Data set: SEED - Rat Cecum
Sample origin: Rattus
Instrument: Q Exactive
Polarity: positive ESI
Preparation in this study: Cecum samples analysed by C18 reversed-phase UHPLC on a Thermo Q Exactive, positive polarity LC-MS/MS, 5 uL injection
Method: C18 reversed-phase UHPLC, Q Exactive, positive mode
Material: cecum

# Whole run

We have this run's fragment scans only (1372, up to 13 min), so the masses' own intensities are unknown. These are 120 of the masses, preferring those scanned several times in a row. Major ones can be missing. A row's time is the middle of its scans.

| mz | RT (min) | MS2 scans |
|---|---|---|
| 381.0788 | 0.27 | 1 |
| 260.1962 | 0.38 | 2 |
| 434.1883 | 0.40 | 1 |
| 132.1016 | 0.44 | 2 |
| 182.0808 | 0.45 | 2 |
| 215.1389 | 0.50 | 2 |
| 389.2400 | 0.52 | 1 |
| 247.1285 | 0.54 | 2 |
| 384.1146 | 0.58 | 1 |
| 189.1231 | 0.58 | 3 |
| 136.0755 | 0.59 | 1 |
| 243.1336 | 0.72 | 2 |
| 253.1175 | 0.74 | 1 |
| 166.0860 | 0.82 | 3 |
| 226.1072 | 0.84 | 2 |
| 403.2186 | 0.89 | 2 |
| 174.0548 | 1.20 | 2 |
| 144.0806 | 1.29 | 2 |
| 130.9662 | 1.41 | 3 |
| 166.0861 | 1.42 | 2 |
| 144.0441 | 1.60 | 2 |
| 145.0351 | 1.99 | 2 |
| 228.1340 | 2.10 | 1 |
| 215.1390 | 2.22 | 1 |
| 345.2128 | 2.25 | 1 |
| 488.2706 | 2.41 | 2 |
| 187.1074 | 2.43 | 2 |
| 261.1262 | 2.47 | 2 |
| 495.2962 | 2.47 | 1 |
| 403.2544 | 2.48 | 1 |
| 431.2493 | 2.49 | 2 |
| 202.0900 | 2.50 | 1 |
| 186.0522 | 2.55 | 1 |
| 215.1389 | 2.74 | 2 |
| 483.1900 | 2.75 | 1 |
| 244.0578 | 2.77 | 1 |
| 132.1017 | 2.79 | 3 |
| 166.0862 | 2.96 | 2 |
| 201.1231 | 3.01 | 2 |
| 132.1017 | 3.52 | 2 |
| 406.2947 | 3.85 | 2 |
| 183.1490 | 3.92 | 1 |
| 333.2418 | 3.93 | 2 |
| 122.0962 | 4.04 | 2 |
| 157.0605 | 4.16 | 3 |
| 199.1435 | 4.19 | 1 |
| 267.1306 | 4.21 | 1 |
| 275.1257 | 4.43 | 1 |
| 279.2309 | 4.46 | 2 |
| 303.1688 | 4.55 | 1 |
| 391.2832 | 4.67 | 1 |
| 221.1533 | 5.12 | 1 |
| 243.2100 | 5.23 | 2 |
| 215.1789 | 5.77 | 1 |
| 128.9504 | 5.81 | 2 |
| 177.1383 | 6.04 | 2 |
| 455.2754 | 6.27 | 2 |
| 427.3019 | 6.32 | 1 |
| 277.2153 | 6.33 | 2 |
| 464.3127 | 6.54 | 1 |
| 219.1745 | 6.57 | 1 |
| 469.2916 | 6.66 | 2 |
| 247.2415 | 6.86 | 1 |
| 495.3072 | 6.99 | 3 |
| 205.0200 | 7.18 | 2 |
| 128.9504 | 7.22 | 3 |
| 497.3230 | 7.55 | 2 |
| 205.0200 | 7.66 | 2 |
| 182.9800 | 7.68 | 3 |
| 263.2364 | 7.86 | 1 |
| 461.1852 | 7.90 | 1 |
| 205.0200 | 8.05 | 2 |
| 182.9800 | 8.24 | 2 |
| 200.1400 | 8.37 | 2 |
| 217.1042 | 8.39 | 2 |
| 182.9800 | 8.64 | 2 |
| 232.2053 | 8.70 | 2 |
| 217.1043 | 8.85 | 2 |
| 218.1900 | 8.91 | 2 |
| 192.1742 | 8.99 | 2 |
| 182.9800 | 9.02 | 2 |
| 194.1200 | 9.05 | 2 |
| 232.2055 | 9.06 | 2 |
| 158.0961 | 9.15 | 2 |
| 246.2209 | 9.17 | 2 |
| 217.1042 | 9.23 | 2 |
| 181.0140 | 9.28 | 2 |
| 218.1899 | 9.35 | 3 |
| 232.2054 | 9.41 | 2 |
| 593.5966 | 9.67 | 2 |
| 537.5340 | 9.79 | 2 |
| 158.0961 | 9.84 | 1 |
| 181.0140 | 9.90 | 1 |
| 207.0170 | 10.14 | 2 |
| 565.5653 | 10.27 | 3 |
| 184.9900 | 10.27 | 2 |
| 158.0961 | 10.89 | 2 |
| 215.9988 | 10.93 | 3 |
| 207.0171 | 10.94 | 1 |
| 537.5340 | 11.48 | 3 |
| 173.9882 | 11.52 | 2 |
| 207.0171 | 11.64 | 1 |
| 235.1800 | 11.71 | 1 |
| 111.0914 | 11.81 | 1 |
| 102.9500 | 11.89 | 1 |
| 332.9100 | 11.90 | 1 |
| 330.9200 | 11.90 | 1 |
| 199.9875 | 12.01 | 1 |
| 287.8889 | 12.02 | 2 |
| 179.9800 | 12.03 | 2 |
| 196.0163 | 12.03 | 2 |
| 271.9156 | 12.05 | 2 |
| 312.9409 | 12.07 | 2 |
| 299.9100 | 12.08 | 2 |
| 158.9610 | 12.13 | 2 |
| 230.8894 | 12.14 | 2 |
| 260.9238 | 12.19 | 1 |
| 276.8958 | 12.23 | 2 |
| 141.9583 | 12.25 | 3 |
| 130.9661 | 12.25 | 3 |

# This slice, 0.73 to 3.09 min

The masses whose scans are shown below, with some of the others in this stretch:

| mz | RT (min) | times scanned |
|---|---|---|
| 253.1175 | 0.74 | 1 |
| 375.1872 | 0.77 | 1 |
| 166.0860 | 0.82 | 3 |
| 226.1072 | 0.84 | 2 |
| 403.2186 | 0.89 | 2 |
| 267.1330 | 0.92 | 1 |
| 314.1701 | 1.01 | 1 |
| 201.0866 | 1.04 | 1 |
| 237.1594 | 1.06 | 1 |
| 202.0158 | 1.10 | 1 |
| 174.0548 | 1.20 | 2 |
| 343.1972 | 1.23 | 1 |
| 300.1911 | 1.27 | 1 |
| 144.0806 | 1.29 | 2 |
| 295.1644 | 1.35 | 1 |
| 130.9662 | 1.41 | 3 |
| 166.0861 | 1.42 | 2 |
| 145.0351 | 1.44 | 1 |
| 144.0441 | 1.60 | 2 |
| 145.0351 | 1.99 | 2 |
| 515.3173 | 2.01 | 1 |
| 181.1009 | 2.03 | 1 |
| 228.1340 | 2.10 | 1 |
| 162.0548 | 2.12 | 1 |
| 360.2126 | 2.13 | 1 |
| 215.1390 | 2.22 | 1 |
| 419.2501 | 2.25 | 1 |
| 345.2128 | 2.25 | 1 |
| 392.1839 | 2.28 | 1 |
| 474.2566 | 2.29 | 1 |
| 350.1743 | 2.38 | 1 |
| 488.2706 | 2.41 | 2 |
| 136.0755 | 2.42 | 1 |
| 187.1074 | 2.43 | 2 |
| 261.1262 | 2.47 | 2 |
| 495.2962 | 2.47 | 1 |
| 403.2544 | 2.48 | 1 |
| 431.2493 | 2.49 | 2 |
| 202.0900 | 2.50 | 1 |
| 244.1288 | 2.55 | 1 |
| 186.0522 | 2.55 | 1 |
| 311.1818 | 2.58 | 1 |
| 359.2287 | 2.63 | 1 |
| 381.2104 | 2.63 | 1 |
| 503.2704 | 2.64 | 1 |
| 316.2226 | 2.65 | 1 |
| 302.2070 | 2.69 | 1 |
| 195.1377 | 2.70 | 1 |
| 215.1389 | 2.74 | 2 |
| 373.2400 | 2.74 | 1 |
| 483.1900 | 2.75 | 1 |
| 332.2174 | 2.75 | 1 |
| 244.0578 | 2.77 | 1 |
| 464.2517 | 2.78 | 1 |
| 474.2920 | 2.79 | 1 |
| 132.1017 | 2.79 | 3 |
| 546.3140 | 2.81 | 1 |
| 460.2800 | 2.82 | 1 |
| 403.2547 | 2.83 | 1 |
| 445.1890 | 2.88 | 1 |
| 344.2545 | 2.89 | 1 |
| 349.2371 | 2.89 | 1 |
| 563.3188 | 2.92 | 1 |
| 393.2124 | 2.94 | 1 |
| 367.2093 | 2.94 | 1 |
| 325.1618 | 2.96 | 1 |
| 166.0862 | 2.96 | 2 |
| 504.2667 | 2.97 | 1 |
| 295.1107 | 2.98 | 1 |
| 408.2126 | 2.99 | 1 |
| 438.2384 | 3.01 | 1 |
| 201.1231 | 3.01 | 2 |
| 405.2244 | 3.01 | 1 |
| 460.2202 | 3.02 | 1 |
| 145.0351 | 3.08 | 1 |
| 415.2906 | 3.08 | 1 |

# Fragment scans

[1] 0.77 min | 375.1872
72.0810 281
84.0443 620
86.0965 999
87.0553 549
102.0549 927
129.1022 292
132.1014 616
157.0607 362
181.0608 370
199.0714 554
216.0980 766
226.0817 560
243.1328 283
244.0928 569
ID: Tentatively Asn-Glu-Ile, CCC(C)C(NC(=O)C(CCC(=O)O)NC(=O)C(N)CC(N)=O)C(=O)O or a related isomer (C15H26N4O7, [M+H]+). Class: Polypeptides.
Candidates for C15H26N4O7 [M+H]+, with the chance of each:
  34% Asn-Glu-Ile, CCC(C)C(NC(=O)C(CCC(=O)O)NC(=O)C(N)CC(N)=O)C(=O)O
  3% Asn-Glu-Leu, CC(C)CC(NC(=O)C(CCC(=O)O)NC(=O)C(N)CC(N)=O)C(=O)O
  63% none of these
Peak formulas, by exact mass:
  72.0810: C4H10N+
  84.0443: C4H6NO+
  86.0965: C5H12N+
  87.0553: C3H7N2O+
  102.0549: C4H8NO2+
  129.1022: C6H13N2O+
  132.1014: C6H14NO2+
  157.0607: C6H9N2O3+
  181.0608: C8H9N2O3+
  199.0714: C8H11N2O4+
  216.0980: C8H14N3O4+
  226.0817: C9H12N3O4+
  243.1328: C11H19N2O4+
  244.0928: C9H14N3O5+

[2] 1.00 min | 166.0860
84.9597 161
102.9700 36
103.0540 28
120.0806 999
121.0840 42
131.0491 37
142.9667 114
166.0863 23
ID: Ion formula C9H12NO2+; adduct and structure open. Class: Carboxylic acids and derivatives.
Peak formulas, by exact mass:
  120.0806: C8H10N+ (CH2O2 lost)
  166.0863: C9H12NO2+ precursor

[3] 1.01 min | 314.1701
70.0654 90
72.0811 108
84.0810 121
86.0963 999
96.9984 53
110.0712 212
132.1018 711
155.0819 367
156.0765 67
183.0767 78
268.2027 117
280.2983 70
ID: Ion C14H24N3O5+, likely [M+H]+ of C14H23N3O5; structure open.
Candidates for C14H23N3O5 [M+H]+, with the chance of each:
  8% CCC(C)C(NC(=O)C(C)NC(=O)C1CCC(=O)N1)C(=O)O (in silico)
  3% CC(C)CC(NC(=O)C(C)NC(=O)C1CCC(=O)N1)C(=O)O (in silico)
  89% none of these
Peak formulas, by exact mass:
  70.0654: C4H8N+
  72.0811: C4H10N+
  84.0810: C5H10N+
  86.0963: C5H12N+
  110.0712: C5H8N3+
  132.1018: C6H14NO2+
  155.0819: C7H11N2O2+
  156.0765: C6H10N3O2+
  183.0767: C8H11N2O3+

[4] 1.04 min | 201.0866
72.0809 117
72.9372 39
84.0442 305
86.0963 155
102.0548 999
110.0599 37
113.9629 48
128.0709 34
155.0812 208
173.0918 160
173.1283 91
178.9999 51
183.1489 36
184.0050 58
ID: Ion formula C8H13N2O4+; adduct and structure open. Class: Carboxylic acids and derivatives.
Peak formulas, by exact mass:
  72.0809: C4H10N+
  84.0442: C4H6NO+
  86.0963: C5H12N+
  102.0548: C4H8NO2+ (C4H5NO2 lost)
  155.0812: C7H11N2O2+ (CH2O2 lost)
  173.0918: C7H13N2O3+ (CO lost)

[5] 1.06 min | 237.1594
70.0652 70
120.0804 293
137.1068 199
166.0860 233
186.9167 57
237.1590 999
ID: Ion formula C13H21N2O2+; adduct and structure open.
Peak formulas, by exact mass:
  70.0652: C4H8N+
  120.0804: C8H10N+
  137.1068: C8H13N2+
  166.0860: C9H12NO2+ (C4H9N lost)
  237.1590: C13H21N2O2+ precursor

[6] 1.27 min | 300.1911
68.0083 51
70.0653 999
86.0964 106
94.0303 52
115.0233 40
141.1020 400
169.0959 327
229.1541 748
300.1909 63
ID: Ion C14H26N3O4+, likely [M+H]+ of C14H25N3O4; structure open.
Candidates for C14H25N3O4 [M+H]+, with the chance of each:
  48% Ala-Pro-Ile, CCC(C)C(NC(=O)C1CCCN1C(=O)C(C)N)C(=O)O
  12% Ala-Pro-Leu, CC(C)CC(NC(=O)C1CCCN1C(=O)C(C)N)C(=O)O
  40% none of these
Peak formulas, by exact mass:
  70.0653: C4H8N+
  86.0964: C5H12N+
  141.1020: C7H13N2O+
  169.0959: C8H13N2O2+
  229.1541: C11H21N2O3+ (C3H5NO lost)
  300.1909: C14H26N3O4+ precursor

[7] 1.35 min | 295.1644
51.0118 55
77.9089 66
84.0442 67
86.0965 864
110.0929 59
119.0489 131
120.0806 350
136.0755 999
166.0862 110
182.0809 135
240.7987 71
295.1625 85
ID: Formula C15H22N2O4, ion [M+H]+. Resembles H-Tyr-Leu-OH (C(N)(Cc1ccc(O)cc1)C(=O)NC(CC(C)C)C(=O)O) but not peak for peak; possibly an isomer. Could also be Ile-Tyr (CCC(C)C(N)C(=O)NC(Cc1ccc(O)cc1)C(=O)O). (Organic acids and derivatives / Carboxylic acids and derivatives).
Peak formulas, by exact mass:
  84.0442: C4H6NO+
  86.0965: C5H12N+
  119.0489: C8H7O+
  120.0806: C8H10N+
  136.0755: C8H10NO+
  166.0862: C9H12NO2+
  295.1625: C15H23N2O4+ precursor

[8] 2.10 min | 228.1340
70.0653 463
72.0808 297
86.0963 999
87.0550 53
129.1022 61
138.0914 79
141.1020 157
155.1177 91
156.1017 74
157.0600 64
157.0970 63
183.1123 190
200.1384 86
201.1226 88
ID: Ion formula probably C10H18N3O3+. This ion alone may not settle the call.
Peak formulas, by exact mass:
  70.0653: C4H8N+
  72.0808: C4H10N+
  86.0963: C5H12N+
  87.0550: C3H7N2O+
  129.1022: C6H13N2O+ (C4H5NO2 lost)
  138.0914: C8H12NO+ (C2H6N2O2 lost)
  141.1020: C7H13N2O+ (C3H5NO2 lost)
  155.1177: C8H15N2O+ (C2H3NO2 lost)
  156.1017: C8H14NO2+ (C2H4N2O lost)
  157.0600: C6H9N2O3+ (C4H9N lost)
  157.0970: C7H13N2O2+ (C3H5NO lost)
  183.1123: C9H15N2O2+ (CH3NO lost)
  200.1384: C9H18N3O2+ (CO lost)
  201.1226: C9H17N2O3+ (HCN lost)

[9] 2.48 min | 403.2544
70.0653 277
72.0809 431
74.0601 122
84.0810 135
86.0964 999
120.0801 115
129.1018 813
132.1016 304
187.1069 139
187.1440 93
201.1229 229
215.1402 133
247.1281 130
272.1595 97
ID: Ion C18H35N4O6+, likely [M+H]+ of C18H34N4O6; structure open.
Peak formulas, by exact mass:
  70.0653: C4H8N+
  72.0809: C4H10N+
  74.0601: C3H8NO+
  84.0810: C5H10N+
  86.0964: C5H12N+
  120.0801: C8H10N+
  129.1018: C6H13N2O+
  132.1016: C6H14NO2+
  187.1069: C8H15N2O3+
  187.1440: C9H19N2O2+
  201.1229: C9H17N2O3+
  247.1281: C10H19N2O5+
  272.1595: C12H22N3O4+

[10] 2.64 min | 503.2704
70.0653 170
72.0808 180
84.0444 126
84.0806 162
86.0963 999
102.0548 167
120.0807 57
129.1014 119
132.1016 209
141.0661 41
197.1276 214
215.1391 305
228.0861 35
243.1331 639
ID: Tentatively CC(C)CC(N)C(=O)NC(CCC(=O)O)C(=O)NC(CCC(=O)O)C(=O)NC(CC(C)C)C(=O)O or a related isomer (C22H38N4O9, [M+H]+).
Candidates for C22H38N4O9 [M+H]+, with the chance of each:
  34% CC(C)CC(N)C(=O)NC(CCC(=O)O)C(=O)NC(CCC(=O)O)C(=O)NC(CC(C)C)C(=O)O
  66% none of these
Peak formulas, by exact mass:
  70.0653: C4H8N+
  72.0808: C4H10N+
  84.0444: C4H6NO+
  84.0806: C5H10N+
  86.0963: C5H12N+
  102.0548: C4H8NO2+
  120.0807: C8H10N+
  129.1014: C6H13N2O+
  132.1016: C6H14NO2+
  141.0661: C6H9N2O2+
  197.1276: C10H17N2O2+
  215.1391: C10H19N2O3+
  243.1331: C11H19N2O4+

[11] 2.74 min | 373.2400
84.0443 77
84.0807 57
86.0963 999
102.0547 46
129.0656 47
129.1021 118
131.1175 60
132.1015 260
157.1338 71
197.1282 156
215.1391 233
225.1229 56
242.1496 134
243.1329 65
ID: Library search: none. No formula scored well. Small ions: 157.1338 C8H17N2O+, 132.1015 C6H14NO2+, 131.1175 C6H15N2O+, 129.1021 C6H13N2O+, 86.0963 C5H12N+, 84.0807 C5H10N+, 84.0443 C4H6NO+. Often a marker: 86.0963 (leucine or isoleucine immonium); isomers are possible.

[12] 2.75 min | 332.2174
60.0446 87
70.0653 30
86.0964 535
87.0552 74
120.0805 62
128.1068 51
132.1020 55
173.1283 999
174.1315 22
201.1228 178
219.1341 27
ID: Ion C15H30N3O5+, likely [M+H]+ of C15H29N3O5; structure open.
Candidates for C15H29N3O5 [M+H]+, with the chance of each:
  16% Ser-Ile-Ile, CCC(C)C(NC(=O)C(NC(=O)C(N)CO)C(C)CC)C(=O)O
  10% Ser-Ile-Leu, CCC(C)C(NC(=O)C(N)CO)C(=O)NC(CC(C)C)C(=O)O
  4% Ser-Leu-Leu, CC(C)CC(NC(=O)C(CC(C)C)NC(=O)C(N)CO)C(=O)O
  4% Ser-Leu-Ile, CCC(C)C(NC(=O)C(CC(C)C)NC(=O)C(N)CO)C(=O)O
  66% none of these
Peak formulas, by exact mass:
  60.0446: C2H6NO+
  86.0964: C5H12N+
  87.0552: C3H7N2O+
  120.0805: C8H10N+
  128.1068: C7H14NO+
  132.1020: C6H14NO2+
  173.1283: C8H17N2O2+
  201.1228: C9H17N2O3+

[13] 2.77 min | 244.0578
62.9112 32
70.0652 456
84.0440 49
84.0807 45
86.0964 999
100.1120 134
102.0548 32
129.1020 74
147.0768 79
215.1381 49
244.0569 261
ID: Ion formula C11H11NNaO4+; adduct and structure open. This ion alone may not settle the call. Much of the strong signal is not assigned to this ion.

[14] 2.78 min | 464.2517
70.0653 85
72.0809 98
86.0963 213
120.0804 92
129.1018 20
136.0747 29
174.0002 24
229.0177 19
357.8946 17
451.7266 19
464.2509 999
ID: Ion C25H35N3NaO4+, likely [M+Na]+ of C25H35N3O4; structure open. This ion alone may not settle the call.
Peak formulas, by exact mass:
  70.0653: C4H8N+
  72.0809: C4H10N+
  86.0963: C5H12N+
  120.0804: C8H10N+
  129.1018: C6H13N2O+
  136.0747: C8H10NO+
  464.2509: C25H35N3NaO4+ precursor

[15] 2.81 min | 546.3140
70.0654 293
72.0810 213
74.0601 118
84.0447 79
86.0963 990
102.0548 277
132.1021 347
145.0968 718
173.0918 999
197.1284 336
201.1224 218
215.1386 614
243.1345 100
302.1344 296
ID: Ion C24H44N5O9+, likely [M+H]+ of C24H43N5O9; structure open.
Peak formulas, by exact mass:
  70.0654: C4H8N+
  72.0810: C4H10N+
  74.0601: C3H8NO+
  84.0447: C4H6NO+
  86.0963: C5H12N+
  102.0548: C4H8NO2+
  132.1021: C6H14NO2+
  145.0968: C6H13N2O2+
  173.0918: C7H13N2O3+
  197.1284: C10H17N2O2+
  201.1224: C9H17N2O3+
  215.1386: C10H19N2O3+
  302.1344: C12H20N3O6+

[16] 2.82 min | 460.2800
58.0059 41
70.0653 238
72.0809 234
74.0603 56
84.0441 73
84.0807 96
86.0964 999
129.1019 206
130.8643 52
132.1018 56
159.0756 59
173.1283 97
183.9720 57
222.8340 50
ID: Ion formula probably C25H38N3O5+. This ion alone may not settle the call.
Peak formulas, by exact mass:
  70.0653: C4H8N+
  72.0809: C4H10N+
  74.0603: C3H8NO+
  84.0441: C4H6NO+
  84.0807: C5H10N+
  86.0964: C5H12N+
  129.1019: C6H13N2O+
  132.1018: C6H14NO2+
  159.0756: C6H11N2O3+
  173.1283: C8H17N2O2+

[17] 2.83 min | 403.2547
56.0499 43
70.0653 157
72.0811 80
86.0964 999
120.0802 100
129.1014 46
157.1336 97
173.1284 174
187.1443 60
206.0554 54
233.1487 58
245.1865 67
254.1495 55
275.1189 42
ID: Ion C18H35N4O6+, likely [M+H]+ of C18H34N4O6; structure open. Class: Polypeptides. A better scan would help confirm this.
Peak formulas, by exact mass:
  56.0499: C3H6N+
  70.0653: C4H8N+
  72.0811: C4H10N+
  86.0964: C5H12N+
  120.0802: C8H10N+
  129.1014: C6H13N2O+
  157.1336: C8H17N2O+
  173.1284: C8H17N2O2+
  187.1443: C9H19N2O2+
  206.0554: C9H8N3O3+
  233.1487: C10H21N2O4+
  245.1865: C12H25N2O3+
  254.1495: C12H20N3O3+

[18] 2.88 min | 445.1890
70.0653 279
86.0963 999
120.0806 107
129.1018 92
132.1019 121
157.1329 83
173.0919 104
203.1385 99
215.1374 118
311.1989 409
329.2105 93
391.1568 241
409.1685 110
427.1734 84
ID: Ion formula probably C22H29N4O4S+.
Peak formulas, by exact mass:
  70.0653: C4H8N+
  86.0963: C5H12N+
  120.0806: C8H10N+
  129.1018: C6H13N2O+
  132.1019: C6H14NO2+
  157.1329: C8H17N2O+
  173.0919: C7H13N2O3+
  203.1385: C9H19N2O3+
  391.1568: C22H23N4OS+ (3 H2O lost)
  409.1685: C22H25N4O2S+ (2 H2O lost)

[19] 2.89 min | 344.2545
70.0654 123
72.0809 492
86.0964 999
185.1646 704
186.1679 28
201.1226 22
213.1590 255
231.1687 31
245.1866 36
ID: Ion C17H34N3O4+, likely [M+H]+ of C17H33N3O4; structure open. Class: Polypeptides.
Candidates for C17H33N3O4 [M+H]+, with the chance of each:
  6% Val-Ile-Ile, CCC(C)C(NC(=O)C(NC(=O)C(N)C(C)C)C(C)CC)C(=O)O
  4% Val-Ile-Leu, CCC(C)C(NC(=O)C(N)C(C)C)C(=O)NC(CC(C)C)C(=O)O
  3% Val-Leu-Ile, CCC(C)C(NC(=O)C(CC(C)C)NC(=O)C(N)C(C)C)C(=O)O
  87% none of these
Peak formulas, by exact mass:
  70.0654: C4H8N+
  72.0809: C4H10N+
  86.0964: C5H12N+
  185.1646: C10H21N2O+
  213.1590: C11H21N2O2+

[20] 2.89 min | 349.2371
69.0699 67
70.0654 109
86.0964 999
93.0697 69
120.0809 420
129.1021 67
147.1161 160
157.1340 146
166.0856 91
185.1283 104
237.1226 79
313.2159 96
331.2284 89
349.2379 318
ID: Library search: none. No formula scored well. Small ions: 147.1161 C11H15+, 129.1021 C6H13N2O+, 120.0809 C8H10N+, 93.0697 C7H9+, 86.0964 C5H12N+, 70.0654 C4H8N+, 69.0699 C5H9+. Often a marker: 120.0809 (phenylalanine immonium), 86.0964 (leucine or isoleucine immonium); isomers are possible.

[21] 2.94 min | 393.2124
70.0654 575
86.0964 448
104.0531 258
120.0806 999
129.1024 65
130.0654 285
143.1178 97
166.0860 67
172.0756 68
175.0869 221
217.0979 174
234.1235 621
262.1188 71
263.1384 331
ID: Tentatively Asn-Phe-Leu, CC(C)CC(NC(=O)C(Cc1ccccc1)NC(=O)C(N)CC(N)=O)C(=O)O or a related isomer (C19H28N4O5, [M+H]+). Class: Polypeptides.
Candidates for C19H28N4O5 [M+H]+, with the chance of each:
  32% Asn-Phe-Leu, CC(C)CC(NC(=O)C(Cc1ccccc1)NC(=O)C(N)CC(N)=O)C(=O)O
  9% Asn-Phe-Ile, CCC(C)C(NC(=O)C(Cc1ccccc1)NC(=O)C(N)CC(N)=O)C(=O)O
  59% none of these
Peak formulas, by exact mass:
  70.0654: C4H8N+
  86.0964: C5H12N+
  120.0806: C8H10N+
  129.1024: C6H13N2O+
  130.0654: C9H8N+
  143.1178: C7H15N2O+
  166.0860: C9H12NO2+
  172.0756: C11H10NO+
  175.0869: C10H11N2O+
  234.1235: C12H16N3O2+
  262.1188: C13H16N3O3+
  263.1384: C14H19N2O3+

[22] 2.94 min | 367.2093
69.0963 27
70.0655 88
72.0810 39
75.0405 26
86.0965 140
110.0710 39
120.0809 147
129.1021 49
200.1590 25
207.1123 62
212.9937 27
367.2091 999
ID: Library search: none. No formula scored well. Small ions: 129.1021 C6H13N2O+, 120.0809 C8H10N+, 110.0710 C5H8N3+, 86.0965 C5H12N+, 72.0810 C4H10N+, 70.0655 C4H8N+. Often a marker: 120.0809 (phenylalanine immonium), 110.0710 (histidine immonium), 86.0965 (leucine or isoleucine immonium); isomers are possible.

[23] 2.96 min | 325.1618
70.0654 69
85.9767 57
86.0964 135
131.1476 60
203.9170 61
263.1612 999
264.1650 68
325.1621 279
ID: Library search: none. No formula scored well. Small ions: 86.0964 C5H12N+, 70.0654 C4H8N+.

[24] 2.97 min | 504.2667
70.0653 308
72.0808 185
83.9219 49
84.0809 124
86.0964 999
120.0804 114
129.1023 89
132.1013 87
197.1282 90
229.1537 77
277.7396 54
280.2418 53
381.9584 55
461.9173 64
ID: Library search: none. No formula scored well. Small ions: 129.1023 C6H13N2O+, 120.0804 C8H10N+, 86.0964 C5H12N+, 84.0809 C5H10N+, 72.0808 C4H10N+, 70.0653 C4H8N+. Often a marker: 86.0964 (leucine or isoleucine immonium), 70.0653 (proline immonium); isomers are possible.

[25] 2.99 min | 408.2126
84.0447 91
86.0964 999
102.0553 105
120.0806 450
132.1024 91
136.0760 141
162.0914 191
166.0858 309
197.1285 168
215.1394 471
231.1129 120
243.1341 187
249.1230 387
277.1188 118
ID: Ion C20H30N3O6+, likely [M+H]+ of C20H29N3O6; structure open. Class: Polypeptides.
Candidates for C20H29N3O6 [M+H]+, with the chance of each:
  10% Glu-Phe-Ile, CCC(C)C(NC(=O)C(Cc1ccccc1)NC(=O)C(N)CCC(=O)O)C(=O)O
  7% Glu-Ile-Phe, CCC(C)C(NC(=O)C(N)CCC(=O)O)C(=O)NC(Cc1ccccc1)C(=O)O
  83% none of these
Peak formulas, by exact mass:
  84.0447: C4H6NO+
  86.0964: C5H12N+
  102.0553: C4H8NO2+
  120.0806: C8H10N+
  132.1024: C6H14NO2+
  136.0760: C8H10NO+
  162.0914: C10H12NO+
  166.0858: C9H12NO2+
  197.1285: C10H17N2O2+
  215.1394: C10H19N2O3+
  231.1129: C13H15N2O2+
  243.1341: C11H19N2O4+
  249.1230: C13H17N2O3+
  277.1188: C14H17N2O4+

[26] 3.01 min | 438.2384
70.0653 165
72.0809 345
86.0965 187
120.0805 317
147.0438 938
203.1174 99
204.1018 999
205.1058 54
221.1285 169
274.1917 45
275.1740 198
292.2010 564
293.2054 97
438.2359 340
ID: C25H31N3O4, [M+H]+: Dicoumaroyl Spermidine or an isomer (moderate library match). O=C(C=Cc1ccc(O)cc1)NCCCCNCCCNC(=O)C=Cc1ccc(O)cc1. Class: Benzenoids / Benzene and substituted derivatives.
Peak formulas, by exact mass:
  72.0809: C4H10N+
  147.0438: C9H7O2+
  203.1174: C12H15N2O+
  204.1018: C12H14NO2+
  221.1285: C12H17N2O2+
  274.1917: C16H24N3O+
  275.1740: C16H23N2O2+
  292.2010: C16H26N3O2+
  438.2359: C25H32N3O4+ precursor

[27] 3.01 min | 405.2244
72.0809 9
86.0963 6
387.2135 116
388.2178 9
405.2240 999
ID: Ion C21H34NaO6+, likely [M+Na]+ of C21H34O6; structure open. A better scan would help confirm this.
Candidates for C21H34O6 [M+Na]+, with the chance of each:
  13% Sarcostin, CC(O)C1(O)CCC2(O)C3(O)CC=C4CC(O)CCC4(C)C3CC(O)C12C
  3% CC(O)C1(O)CCC2(O)C3CC=C4CC(O)CCC4(C)C3C(O)C2(O)C1C
  84% none of these
Peak formulas, by exact mass:
  387.2135: C21H32NaO5+ (H2O lost)
  405.2240: C21H34NaO6+ precursor

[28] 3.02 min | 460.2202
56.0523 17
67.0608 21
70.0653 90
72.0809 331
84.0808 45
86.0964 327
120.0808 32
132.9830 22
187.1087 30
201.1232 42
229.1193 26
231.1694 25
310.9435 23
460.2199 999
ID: Comes out with scan 26, and the two masses fit one molecule, C25H31N3O4, as [M+H]+ there and [M+Na]+ here. So this ion is probably C25H31N3NaO4+.
Candidates for C25H31N3O4 [M+Na]+, with the chance of each:
  10% Dicoumaroyl Spermidine, O=C(C=Cc1ccc(O)cc1)NCCCCNCCCNC(=O)C=Cc1ccc(O)cc1
  9% O=C1CC(c2ccc(O)cc2)NCCCN(C(=O)C=Cc2ccc(O)cc2)CCCCN1
  6% Lunarine, O=C1CCC23C=CC(=O)NCCCCNCCCNC(=O)C=Cc4ccc(c2c4)OC3C1
  75% none of these
Peak formulas, by exact mass:
  70.0653: C4H8N+
  72.0809: C4H10N+
  84.0808: C5H10N+
  86.0964: C5H12N+
  120.0808: C8H10N+
  187.1087: C11H16NaO+
  201.1232: C9H17N2O3+
  229.1193: C13H18NaO2+
  231.1694: C11H23N2O3+
  460.2199: C25H31N3NaO4+ precursor

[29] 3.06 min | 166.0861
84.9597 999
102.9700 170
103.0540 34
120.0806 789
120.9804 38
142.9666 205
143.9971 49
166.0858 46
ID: Ion formula C9H12NO2+; adduct and structure open. Much of the strong signal is not assigned to this ion.

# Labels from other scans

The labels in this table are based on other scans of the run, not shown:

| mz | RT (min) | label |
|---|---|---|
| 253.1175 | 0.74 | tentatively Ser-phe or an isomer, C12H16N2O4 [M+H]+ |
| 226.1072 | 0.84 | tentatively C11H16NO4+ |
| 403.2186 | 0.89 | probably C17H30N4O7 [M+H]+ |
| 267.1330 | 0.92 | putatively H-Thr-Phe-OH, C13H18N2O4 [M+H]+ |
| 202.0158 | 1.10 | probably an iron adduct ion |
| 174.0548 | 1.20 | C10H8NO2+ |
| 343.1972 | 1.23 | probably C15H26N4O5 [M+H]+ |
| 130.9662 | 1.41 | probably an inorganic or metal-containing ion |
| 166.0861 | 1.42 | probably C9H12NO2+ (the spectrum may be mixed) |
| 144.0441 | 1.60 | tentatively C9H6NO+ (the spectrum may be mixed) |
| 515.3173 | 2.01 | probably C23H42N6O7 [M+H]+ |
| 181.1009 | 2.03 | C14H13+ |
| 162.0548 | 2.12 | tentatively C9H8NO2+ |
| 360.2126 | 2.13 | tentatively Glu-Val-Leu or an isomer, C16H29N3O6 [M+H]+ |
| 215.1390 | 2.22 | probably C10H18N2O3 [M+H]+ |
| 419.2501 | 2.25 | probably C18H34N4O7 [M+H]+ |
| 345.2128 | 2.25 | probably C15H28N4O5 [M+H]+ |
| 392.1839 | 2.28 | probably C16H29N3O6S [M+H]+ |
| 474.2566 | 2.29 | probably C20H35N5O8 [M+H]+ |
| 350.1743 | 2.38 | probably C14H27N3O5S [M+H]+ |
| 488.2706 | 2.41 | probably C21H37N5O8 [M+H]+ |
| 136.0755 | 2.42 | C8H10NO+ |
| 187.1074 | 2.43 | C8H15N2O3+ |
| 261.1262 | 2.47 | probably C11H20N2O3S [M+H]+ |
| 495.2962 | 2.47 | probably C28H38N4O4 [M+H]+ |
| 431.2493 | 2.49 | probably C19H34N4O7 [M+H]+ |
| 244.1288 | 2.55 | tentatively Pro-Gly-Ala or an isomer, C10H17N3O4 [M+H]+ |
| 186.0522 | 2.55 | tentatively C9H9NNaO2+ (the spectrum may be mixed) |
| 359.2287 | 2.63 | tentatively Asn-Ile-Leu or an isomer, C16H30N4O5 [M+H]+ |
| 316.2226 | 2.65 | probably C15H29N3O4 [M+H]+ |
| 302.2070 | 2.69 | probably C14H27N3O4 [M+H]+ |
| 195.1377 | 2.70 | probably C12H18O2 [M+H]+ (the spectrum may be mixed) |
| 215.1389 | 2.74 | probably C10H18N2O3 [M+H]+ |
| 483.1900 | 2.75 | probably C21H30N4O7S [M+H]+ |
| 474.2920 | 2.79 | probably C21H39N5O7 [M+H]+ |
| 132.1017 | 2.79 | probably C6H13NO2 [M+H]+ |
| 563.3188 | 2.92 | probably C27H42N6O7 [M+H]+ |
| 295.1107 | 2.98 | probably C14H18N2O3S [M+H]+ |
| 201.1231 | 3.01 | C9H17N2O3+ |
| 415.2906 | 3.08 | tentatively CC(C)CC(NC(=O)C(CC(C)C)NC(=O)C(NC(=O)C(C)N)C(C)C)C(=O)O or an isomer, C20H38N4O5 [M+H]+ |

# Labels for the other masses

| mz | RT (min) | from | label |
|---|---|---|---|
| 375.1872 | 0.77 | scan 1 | tentatively Asn-Glu-Ile or an isomer, C15H26N4O7 [M+H]+ |
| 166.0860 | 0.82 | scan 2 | C9H12NO2+ |
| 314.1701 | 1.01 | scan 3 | probably C14H23N3O5 [M+H]+ |
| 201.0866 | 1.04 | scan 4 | C8H13N2O4+ |
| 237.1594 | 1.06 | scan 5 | C13H21N2O2+ |
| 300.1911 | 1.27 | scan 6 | probably C14H25N3O4 [M+H]+ |
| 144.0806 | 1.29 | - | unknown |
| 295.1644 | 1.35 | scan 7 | tentatively H-Tyr-Leu-OH or an isomer, C15H22N2O4 [M+H]+ |
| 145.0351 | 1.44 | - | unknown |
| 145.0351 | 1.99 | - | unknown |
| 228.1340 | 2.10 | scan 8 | tentatively C10H18N3O3+ |
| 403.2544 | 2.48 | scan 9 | probably C18H34N4O6 [M+H]+ |
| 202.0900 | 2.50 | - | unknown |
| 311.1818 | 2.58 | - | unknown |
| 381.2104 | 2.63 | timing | probably [M+Na]+ of the molecule that gives 359.2287 (tentatively Asn-Ile-Leu or an isomer) |
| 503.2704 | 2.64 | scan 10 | tentatively CC(C)CC(N)C(=O)NC(CCC(=O)O)C(=O)NC(CCC(=O)O)C(=O)NC(CC(C)C)C(=O)O or an isomer, C22H38N4O9 [M+H]+ |
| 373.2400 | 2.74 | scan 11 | unknown |
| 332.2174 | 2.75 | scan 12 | probably C15H29N3O5 [M+H]+ |
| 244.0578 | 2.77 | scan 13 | probably C11H11NNaO4+ (the spectrum may be mixed) |
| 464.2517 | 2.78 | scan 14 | probably C25H35N3O4 [M+Na]+ |
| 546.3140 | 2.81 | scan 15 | probably C24H43N5O9 [M+H]+ |
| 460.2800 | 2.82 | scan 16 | tentatively C25H38N3O5+ |
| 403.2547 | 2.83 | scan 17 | probably C18H34N4O6 [M+H]+ |
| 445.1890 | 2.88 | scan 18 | tentatively C22H29N4O4S+ |
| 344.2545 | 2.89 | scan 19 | probably C17H33N3O4 [M+H]+ |
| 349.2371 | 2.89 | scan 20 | unknown |
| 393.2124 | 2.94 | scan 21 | tentatively Asn-Phe-Leu or an isomer, C19H28N4O5 [M+H]+ |
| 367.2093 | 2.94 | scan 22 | unknown |
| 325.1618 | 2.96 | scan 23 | unknown |
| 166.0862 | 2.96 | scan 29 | probably C9H12NO2+ (the spectrum may be mixed) |
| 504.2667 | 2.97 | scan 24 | unknown |
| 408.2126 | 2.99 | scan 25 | probably C20H29N3O6 [M+H]+ |
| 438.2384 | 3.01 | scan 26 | tentatively Dicoumaroyl Spermidine or an isomer, C25H31N3O4 [M+H]+ |
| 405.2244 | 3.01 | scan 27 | probably C21H34O6 [M+Na]+ |
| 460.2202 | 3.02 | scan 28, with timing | probably [M+Na]+ of the molecule that gives 438.2384 (tentatively Dicoumaroyl Spermidine or an isomer) |
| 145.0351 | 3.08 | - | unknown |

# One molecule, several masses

- At 2.63 min, 2 masses probably come from one molecule, tentatively Asn-Ile-Leu or an isomer (C16H30N4O5): 359.2287 [M+H]+ and 381.2104 [M+Na]+.
- At 3.01 min, 2 masses probably come from one molecule, tentatively Dicoumaroyl Spermidine or an isomer (C25H31N3O4): 438.2384 [M+H]+ and 460.2202 [M+Na]+.